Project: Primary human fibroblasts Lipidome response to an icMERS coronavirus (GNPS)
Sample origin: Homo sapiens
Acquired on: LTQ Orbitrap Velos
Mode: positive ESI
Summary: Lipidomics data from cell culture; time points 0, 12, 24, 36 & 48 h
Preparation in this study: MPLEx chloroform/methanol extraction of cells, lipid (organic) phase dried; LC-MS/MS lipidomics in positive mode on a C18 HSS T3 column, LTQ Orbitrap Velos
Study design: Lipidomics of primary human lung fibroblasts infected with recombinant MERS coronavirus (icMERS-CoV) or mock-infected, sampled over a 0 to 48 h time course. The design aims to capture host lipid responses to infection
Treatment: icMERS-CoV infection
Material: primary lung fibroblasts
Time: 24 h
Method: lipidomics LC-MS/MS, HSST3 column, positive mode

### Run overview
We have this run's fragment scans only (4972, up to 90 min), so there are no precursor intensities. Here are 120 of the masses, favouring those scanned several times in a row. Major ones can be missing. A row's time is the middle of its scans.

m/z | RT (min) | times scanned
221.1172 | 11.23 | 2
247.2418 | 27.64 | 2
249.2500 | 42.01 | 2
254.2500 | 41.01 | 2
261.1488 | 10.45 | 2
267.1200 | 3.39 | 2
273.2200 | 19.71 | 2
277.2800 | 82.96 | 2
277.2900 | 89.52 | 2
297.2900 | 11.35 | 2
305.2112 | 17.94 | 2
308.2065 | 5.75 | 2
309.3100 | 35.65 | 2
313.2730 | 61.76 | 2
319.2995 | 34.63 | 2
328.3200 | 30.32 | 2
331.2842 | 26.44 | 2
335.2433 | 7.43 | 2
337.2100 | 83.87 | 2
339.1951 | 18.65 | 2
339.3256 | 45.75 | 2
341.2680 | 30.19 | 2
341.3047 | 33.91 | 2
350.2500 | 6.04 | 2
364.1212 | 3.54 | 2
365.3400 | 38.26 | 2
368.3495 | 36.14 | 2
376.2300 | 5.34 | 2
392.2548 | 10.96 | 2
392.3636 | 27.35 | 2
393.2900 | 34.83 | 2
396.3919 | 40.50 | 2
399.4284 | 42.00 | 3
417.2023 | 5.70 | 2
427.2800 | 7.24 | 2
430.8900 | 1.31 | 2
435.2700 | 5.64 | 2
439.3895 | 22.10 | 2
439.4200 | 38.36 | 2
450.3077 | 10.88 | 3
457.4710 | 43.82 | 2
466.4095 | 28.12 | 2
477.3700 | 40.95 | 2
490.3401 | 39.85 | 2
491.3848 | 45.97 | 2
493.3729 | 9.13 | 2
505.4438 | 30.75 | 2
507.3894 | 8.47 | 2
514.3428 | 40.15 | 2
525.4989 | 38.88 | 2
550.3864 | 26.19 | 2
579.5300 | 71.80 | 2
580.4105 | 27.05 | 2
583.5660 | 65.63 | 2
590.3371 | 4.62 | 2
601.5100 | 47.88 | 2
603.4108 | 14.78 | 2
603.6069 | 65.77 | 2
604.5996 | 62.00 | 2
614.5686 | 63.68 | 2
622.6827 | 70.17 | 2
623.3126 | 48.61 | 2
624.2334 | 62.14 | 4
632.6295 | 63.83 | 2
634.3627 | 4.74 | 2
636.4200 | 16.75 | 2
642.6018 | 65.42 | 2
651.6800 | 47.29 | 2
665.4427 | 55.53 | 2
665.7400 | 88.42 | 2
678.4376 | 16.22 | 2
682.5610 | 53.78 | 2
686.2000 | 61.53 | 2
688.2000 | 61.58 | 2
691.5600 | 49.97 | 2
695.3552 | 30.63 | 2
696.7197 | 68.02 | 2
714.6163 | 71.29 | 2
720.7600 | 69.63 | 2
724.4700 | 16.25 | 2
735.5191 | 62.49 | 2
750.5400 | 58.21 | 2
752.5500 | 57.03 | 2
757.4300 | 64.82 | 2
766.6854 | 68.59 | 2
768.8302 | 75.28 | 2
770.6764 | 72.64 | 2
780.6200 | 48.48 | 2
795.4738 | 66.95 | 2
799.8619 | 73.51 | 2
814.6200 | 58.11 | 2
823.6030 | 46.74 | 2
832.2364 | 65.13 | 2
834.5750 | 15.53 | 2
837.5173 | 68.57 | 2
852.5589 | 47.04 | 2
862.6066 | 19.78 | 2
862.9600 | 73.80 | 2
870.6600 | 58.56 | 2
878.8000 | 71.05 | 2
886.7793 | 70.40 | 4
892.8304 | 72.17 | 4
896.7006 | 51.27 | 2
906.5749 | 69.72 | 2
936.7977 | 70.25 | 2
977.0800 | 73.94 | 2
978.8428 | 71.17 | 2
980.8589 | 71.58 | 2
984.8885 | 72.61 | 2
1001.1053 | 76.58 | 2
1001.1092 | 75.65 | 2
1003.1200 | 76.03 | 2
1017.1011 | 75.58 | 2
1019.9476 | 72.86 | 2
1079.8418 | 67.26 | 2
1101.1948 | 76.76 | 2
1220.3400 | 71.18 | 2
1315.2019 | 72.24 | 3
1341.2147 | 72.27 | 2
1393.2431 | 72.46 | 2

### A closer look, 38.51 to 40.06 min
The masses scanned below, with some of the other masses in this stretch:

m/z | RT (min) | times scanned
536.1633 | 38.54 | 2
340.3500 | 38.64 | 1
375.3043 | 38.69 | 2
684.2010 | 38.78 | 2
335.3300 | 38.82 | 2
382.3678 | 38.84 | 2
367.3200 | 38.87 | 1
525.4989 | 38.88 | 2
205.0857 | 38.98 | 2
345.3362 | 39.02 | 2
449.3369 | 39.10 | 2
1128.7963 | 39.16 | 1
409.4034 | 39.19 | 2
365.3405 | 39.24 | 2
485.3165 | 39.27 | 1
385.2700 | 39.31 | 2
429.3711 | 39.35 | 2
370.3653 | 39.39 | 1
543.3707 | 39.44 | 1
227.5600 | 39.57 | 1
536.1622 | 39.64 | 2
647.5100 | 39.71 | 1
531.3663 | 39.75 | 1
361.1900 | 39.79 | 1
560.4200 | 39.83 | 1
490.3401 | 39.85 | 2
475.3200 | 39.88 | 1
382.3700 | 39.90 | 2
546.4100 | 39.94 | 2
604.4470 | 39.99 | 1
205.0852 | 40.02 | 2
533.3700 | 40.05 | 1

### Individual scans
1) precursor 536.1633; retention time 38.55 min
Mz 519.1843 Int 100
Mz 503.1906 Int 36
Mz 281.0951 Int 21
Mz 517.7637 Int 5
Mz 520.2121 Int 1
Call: Likely siloxane background ion. This scan alone may not settle the call.

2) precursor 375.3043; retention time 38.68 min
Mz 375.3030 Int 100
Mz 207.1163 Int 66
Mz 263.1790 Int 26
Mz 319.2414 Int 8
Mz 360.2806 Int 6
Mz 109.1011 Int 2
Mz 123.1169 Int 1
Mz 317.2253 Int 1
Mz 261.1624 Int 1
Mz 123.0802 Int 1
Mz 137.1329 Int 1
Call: Tentative composition C28H39+.
Annotated peaks:
207.1163 = C16H15+
263.1790 = C20H23+
319.2414 = C24H31+ (C4H8 lost)
375.3030 = C28H39+ (precursor)

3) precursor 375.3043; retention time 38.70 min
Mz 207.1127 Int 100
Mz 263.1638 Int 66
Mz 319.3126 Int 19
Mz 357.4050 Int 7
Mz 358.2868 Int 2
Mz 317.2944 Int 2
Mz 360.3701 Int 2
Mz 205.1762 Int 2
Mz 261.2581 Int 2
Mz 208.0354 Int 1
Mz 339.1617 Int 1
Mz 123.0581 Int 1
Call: Tentative composition C28H39+. This scan alone may not settle the call. Some main peaks are unassigned, so the spectrum may be mixed.

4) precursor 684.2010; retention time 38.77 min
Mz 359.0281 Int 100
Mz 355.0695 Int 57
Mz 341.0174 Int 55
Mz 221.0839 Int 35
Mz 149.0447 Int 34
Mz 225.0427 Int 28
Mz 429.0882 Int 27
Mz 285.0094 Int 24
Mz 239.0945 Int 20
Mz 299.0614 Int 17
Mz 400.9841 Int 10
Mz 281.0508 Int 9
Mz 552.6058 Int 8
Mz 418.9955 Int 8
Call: Likely siloxane background ion.

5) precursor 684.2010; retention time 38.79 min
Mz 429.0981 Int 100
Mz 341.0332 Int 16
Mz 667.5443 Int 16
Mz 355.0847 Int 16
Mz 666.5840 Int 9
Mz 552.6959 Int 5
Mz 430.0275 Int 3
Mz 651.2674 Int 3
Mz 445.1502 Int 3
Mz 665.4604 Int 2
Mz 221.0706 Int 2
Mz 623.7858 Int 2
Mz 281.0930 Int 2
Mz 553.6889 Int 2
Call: Likely siloxane background ion. This scan alone may not settle the call.

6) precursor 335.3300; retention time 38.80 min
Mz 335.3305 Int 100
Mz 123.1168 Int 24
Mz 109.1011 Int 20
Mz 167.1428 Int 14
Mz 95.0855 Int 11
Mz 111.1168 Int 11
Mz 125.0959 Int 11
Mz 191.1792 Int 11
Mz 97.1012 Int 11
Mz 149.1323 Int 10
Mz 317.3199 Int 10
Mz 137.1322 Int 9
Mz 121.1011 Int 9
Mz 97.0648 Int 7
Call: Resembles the [M+H-H2O]+ spectrum of Lactobacillic acid (CCCCCCC1CC1CCCCCCCCCC(=O)O, m/z 279.2682); the precursor differs by +C4H8. That gives C23H43O+. Treat the relationship as a lead only.
Annotated peaks:
95.0855 = C7H11+
97.0648 = C6H9O+
97.1012 = C7H13+
109.1011 = C8H13+
111.1168 = C8H15+
121.1011 = C9H13+
123.1168 = C9H15+
125.0959 = C8H13O+
137.1322 = C10H17+
149.1323 = C11H17+
167.1428 = C11H19O+
191.1792 = C14H23+
317.3199 = C23H41+ (H2O lost)
335.3305 = C23H43O+ (precursor)

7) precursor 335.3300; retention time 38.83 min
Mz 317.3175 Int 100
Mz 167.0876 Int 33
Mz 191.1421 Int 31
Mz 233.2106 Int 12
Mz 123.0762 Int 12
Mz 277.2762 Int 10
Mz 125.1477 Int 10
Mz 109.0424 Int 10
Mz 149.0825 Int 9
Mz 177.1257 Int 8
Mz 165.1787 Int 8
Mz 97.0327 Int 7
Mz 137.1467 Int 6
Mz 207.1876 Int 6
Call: Composition C23H43O+; not identified further. This scan alone may not settle the call.

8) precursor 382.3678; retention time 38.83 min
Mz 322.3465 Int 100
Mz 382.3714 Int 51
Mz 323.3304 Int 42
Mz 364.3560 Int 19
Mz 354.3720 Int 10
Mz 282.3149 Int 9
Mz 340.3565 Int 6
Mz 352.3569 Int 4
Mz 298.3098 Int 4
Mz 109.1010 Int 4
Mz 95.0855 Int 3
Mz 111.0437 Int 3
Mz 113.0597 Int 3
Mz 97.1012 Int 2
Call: Likely formula C24H47NO2 ([M+H]+, ion C24H48NO2+).
Annotated peaks:
282.3149 = C19H40N+
322.3465 = C22H44N+ (C2H4O2 lost)
323.3304 = C22H43O+ (C2H5NO lost)
340.3565 = C22H46NO+ (C2H2O lost)
352.3569 = C23H46NO+ (CH2O lost)
354.3720 = C23H48NO+ (CO lost)
364.3560 = C24H46NO+ (H2O lost)
382.3714 = C24H48NO2+ (precursor)

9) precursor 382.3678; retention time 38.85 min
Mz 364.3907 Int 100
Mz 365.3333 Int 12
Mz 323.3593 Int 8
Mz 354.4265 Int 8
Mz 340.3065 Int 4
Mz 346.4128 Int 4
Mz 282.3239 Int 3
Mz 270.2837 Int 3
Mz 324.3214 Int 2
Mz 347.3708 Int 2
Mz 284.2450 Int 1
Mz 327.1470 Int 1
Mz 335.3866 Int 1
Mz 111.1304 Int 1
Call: Composition C24H48NO2+; not identified further. This scan alone may not settle the call. Some main peaks are unassigned, so the spectrum may be mixed.

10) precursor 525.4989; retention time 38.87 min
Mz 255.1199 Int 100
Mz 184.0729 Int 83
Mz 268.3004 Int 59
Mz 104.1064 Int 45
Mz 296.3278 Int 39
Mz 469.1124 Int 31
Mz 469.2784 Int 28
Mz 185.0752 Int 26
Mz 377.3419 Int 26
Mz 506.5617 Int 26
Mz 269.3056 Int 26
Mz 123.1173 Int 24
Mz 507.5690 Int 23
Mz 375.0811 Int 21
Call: Low-mass fragments fit 123.1173 C9H15+, 104.1064 C5H14NO+. Commonly read as 104.1064 (choline), though other structures fit.

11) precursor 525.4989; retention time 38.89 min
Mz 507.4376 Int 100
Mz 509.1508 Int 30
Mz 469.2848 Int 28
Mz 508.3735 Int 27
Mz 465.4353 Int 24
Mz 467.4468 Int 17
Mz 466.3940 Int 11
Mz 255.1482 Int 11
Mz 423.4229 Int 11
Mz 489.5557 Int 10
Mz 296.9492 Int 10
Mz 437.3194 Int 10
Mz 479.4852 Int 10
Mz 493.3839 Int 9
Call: Tentative composition C32H65N2O3+. This scan alone may not settle the call.

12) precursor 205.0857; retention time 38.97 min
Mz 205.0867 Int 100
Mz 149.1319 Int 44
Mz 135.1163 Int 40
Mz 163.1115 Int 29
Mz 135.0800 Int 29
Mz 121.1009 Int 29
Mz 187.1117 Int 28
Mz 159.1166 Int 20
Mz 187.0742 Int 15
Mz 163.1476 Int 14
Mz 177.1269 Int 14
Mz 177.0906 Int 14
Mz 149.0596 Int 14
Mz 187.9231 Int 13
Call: Composition C12H13O3+; not identified further.

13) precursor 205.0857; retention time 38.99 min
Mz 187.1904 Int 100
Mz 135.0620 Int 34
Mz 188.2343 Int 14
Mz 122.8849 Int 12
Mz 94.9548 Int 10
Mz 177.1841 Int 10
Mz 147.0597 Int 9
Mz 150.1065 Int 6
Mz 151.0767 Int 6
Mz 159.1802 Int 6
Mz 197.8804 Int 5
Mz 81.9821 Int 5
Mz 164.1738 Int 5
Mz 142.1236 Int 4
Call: Composition C12H13O3+; not identified further. This scan alone may not settle the call. Some main peaks are unassigned, so the spectrum may be mixed.

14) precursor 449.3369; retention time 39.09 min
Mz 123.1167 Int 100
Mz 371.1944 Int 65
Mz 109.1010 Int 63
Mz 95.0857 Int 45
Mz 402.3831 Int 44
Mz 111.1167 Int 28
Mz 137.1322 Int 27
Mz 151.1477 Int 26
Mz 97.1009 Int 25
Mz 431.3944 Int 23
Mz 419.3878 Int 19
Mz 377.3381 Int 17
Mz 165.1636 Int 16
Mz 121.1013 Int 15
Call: Low-mass fragments fit 121.1013 C9H13+, 111.1167 C8H15+, 97.1009 C7H13+, 95.0857 C7H11+.

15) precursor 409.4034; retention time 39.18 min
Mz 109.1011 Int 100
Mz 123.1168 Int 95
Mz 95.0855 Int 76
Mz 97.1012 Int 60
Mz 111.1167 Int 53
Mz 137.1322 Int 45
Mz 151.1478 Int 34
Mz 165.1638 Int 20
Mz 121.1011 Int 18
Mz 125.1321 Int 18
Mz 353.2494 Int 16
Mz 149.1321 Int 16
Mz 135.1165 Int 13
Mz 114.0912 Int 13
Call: Likely formula C27H52O2 ([M+H]+, ion C27H53O2+).
Annotated peaks:
95.0855 = C7H11+
97.1012 = C7H13+
109.1011 = C8H13+
111.1167 = C8H15+
121.1011 = C9H13+
123.1168 = C9H15+
125.1321 = C9H17+
135.1165 = C10H15+
137.1322 = C10H17+
149.1321 = C11H17+
151.1478 = C11H19+
165.1638 = C12H21+

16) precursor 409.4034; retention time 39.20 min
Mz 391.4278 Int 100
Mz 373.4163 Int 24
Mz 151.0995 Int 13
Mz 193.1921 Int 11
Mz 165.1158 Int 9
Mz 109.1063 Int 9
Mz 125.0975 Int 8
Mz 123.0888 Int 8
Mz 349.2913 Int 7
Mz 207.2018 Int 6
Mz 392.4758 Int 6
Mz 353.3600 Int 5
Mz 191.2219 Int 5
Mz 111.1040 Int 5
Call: Composition C27H53O2+; not identified further. This scan alone may not settle the call. Some main peaks are unassigned, so the spectrum may be mixed.

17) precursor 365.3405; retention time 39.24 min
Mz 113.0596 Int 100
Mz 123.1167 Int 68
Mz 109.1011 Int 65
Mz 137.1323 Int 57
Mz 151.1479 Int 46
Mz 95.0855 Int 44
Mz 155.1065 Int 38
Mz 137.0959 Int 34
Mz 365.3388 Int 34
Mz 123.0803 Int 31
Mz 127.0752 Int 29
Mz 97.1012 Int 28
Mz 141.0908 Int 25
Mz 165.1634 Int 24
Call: Likely formula C24H44O2 ([M+H]+, ion C24H45O2+).
Annotated peaks:
95.0855 = C7H11+
97.1012 = C7H13+
109.1011 = C8H13+
113.0596 = C6H9O2+
123.0803 = C8H11O+
123.1167 = C9H15+
127.0752 = C7H11O2+
137.0959 = C9H13O+
137.1323 = C10H17+
141.0908 = C8H13O2+
151.1479 = C11H19+
155.1065 = C9H15O2+
165.1634 = C12H21+
365.3388 = C24H45O2+ (precursor)

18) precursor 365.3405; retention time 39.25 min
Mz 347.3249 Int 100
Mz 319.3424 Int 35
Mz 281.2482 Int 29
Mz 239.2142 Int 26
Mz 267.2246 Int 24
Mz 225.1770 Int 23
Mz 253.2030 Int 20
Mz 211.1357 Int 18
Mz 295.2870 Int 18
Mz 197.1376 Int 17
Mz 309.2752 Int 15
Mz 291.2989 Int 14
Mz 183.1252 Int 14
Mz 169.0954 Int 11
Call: Composition C24H45O2+; not identified further. This scan alone may not settle the call. Some main peaks are unassigned, so the spectrum may be mixed.

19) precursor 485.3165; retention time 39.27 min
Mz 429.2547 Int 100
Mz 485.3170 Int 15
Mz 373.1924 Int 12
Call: Tentative composition C30H46O3P+.
Annotated peaks:
373.1924 = C22H30O3P+
429.2547 = C26H38O3P+ (C4H8 lost)
485.3170 = C30H46O3P+ (precursor)

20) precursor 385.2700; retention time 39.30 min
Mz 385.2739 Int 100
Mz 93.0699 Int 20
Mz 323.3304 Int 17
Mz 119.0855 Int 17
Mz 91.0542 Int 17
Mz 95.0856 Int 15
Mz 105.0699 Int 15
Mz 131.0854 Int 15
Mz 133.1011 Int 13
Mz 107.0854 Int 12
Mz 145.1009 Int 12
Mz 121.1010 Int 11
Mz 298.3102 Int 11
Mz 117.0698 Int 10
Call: Composition C25H37O3+; not identified further.
Annotated peaks:
91.0542 = C7H7+
93.0699 = C7H9+
95.0856 = C7H11+
105.0699 = C8H9+
107.0854 = C8H11+
117.0698 = C9H9+
119.0855 = C9H11+
121.1010 = C9H13+
131.0854 = C10H11+
133.1011 = C10H13+
145.1009 = C11H13+
385.2739 = C25H37O3+ (precursor)

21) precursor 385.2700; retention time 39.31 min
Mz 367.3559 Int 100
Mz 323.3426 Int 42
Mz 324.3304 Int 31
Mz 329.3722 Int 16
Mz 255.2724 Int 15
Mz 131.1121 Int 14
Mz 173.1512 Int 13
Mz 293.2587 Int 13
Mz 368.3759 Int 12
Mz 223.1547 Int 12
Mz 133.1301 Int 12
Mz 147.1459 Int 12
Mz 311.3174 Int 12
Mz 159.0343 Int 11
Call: Composition C25H37O3+; not identified further. This scan alone may not settle the call.

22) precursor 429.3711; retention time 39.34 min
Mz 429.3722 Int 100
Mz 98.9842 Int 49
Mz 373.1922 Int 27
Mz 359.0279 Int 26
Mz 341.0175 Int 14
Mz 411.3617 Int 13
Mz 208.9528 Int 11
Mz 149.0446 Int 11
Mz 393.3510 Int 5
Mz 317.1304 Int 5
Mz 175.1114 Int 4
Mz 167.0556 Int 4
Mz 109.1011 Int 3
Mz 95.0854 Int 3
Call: Likely formula C29H48O2 ([M+H]+, ion C29H49O2+).

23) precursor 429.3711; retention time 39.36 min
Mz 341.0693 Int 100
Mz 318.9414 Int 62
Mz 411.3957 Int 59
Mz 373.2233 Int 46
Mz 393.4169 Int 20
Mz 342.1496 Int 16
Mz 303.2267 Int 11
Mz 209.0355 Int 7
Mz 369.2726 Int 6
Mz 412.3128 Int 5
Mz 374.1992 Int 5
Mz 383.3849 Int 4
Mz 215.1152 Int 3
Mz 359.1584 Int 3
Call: Composition C29H49O2+; not identified further. This scan alone may not settle the call. Some main peaks are unassigned, so the spectrum may be mixed.

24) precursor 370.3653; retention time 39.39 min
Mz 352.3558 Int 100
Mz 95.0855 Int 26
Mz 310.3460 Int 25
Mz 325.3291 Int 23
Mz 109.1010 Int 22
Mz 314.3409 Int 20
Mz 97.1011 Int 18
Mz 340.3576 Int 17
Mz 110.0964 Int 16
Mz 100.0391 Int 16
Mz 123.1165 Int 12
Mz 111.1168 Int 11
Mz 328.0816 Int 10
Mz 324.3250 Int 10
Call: Tentative composition C23H48NO2+. This scan alone may not settle the call.
Annotated peaks:
95.0855 = C7H11+
97.1011 = C7H13+
109.1010 = C8H13+
110.0964 = C7H12N+
111.1168 = C8H15+
123.1165 = C9H15+
310.3460 = C21H44N+ (C2H4O2 lost)
314.3409 = C20H44NO+ (C3H4O lost)
324.3250 = C21H42NO+ (C2H6O lost)
340.3576 = C22H46NO+ (CH2O lost)
352.3558 = C23H46NO+ (H2O lost)

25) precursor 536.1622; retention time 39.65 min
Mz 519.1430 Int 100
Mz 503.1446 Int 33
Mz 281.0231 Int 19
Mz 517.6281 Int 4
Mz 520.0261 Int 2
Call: Likely siloxane background ion. This scan alone may not settle the call.

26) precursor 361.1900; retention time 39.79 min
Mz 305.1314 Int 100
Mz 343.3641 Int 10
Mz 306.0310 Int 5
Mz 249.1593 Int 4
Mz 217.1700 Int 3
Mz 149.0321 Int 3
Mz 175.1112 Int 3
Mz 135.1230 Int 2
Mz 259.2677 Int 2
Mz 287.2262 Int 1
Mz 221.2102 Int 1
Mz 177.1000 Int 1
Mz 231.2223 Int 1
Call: Tentative composition C21H30O3P+. This scan alone may not settle the call.
Chance of each structure for C21H29O3P [M+H]+:
CC(C)(C)c1ccc(OP(C)(=O)Oc2ccc(C(C)(C)C)cc2)cc1: 0.12
not listed: 0.88
Annotated peaks:
305.1314 = C17H22O3P+ (C4H8 lost)

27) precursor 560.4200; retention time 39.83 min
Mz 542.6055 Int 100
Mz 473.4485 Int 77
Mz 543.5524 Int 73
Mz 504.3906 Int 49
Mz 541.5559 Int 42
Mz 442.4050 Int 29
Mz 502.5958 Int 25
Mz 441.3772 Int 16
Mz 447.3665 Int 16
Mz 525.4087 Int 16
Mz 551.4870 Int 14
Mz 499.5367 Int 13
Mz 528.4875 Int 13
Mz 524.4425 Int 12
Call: Losses from the precursor: HCl to 524.4425.

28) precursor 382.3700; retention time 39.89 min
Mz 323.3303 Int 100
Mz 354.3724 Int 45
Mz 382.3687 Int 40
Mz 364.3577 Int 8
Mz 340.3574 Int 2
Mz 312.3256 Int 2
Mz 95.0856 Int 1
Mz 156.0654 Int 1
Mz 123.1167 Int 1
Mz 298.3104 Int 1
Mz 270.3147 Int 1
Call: Likely formula C24H47NO2 ([M+H]+, ion C24H48NO2+).
Annotated peaks:
323.3303 = C22H43O+ (C2H5NO lost)
354.3724 = C23H48NO+ (CO lost)
364.3577 = C24H46NO+ (H2O lost)
382.3687 = C24H48NO2+ (precursor)

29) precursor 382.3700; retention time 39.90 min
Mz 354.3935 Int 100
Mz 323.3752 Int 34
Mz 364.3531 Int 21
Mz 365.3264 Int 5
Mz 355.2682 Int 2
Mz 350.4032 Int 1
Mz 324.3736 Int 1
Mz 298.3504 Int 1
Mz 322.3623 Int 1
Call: Tentative composition C24H48NO2+. This scan alone may not settle the call. Some main peaks are unassigned, so the spectrum may be mixed.

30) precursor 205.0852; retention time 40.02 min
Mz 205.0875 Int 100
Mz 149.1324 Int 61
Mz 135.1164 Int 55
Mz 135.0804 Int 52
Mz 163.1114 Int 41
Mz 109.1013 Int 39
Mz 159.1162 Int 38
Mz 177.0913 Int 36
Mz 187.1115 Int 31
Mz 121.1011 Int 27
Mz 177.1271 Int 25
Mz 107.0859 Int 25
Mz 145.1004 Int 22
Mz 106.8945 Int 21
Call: Composition C12H13O3+; not identified further.

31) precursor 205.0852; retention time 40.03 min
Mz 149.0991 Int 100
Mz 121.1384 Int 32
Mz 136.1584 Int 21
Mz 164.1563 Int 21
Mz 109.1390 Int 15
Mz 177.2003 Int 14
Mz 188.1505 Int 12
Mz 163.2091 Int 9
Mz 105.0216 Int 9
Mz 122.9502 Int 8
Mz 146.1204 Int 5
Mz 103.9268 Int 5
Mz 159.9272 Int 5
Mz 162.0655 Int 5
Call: Composition C12H13O3+; not identified further. This scan alone may not settle the call. Some main peaks are unassigned, so the spectrum may be mixed.

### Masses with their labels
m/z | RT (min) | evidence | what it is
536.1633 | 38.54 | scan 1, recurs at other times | probably a siloxane background ion (perhaps background, or a peak's tail)
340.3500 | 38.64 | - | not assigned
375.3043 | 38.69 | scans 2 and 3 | tentatively C28H39+
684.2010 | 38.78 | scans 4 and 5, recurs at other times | probably a siloxane background ion (perhaps background, or a peak's tail)
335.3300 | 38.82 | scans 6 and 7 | C23H43O+
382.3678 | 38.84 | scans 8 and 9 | probably C24H47NO2 [M+H]+
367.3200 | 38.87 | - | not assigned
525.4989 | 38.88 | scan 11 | tentatively C32H65N2O3+
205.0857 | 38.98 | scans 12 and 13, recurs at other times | probably C12H13O3+ (perhaps background, or a peak's tail)
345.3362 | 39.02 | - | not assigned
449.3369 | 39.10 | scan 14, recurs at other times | not assigned (perhaps background, or a peak's tail)
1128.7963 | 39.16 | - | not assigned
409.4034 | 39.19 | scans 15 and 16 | probably C27H52O2 [M+H]+
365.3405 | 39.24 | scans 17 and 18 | probably C24H44O2 [M+H]+
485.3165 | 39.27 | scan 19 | tentatively C30H46O3P+
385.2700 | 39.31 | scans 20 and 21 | C25H37O3+
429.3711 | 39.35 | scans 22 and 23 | probably C29H48O2 [M+H]+
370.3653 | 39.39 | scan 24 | tentatively C23H48NO2+
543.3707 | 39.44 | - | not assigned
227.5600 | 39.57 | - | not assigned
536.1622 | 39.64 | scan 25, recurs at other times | probably a siloxane background ion (perhaps background, or a peak's tail)
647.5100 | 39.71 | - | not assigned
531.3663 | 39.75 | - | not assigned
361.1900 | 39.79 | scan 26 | tentatively C21H30O3P+
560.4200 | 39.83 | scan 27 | not assigned
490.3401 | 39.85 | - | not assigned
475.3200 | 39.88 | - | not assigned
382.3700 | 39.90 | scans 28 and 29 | probably C24H47NO2 [M+H]+
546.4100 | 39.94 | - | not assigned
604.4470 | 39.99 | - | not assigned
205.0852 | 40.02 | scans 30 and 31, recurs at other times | probably C12H13O3+ (perhaps background, or a peak's tail)
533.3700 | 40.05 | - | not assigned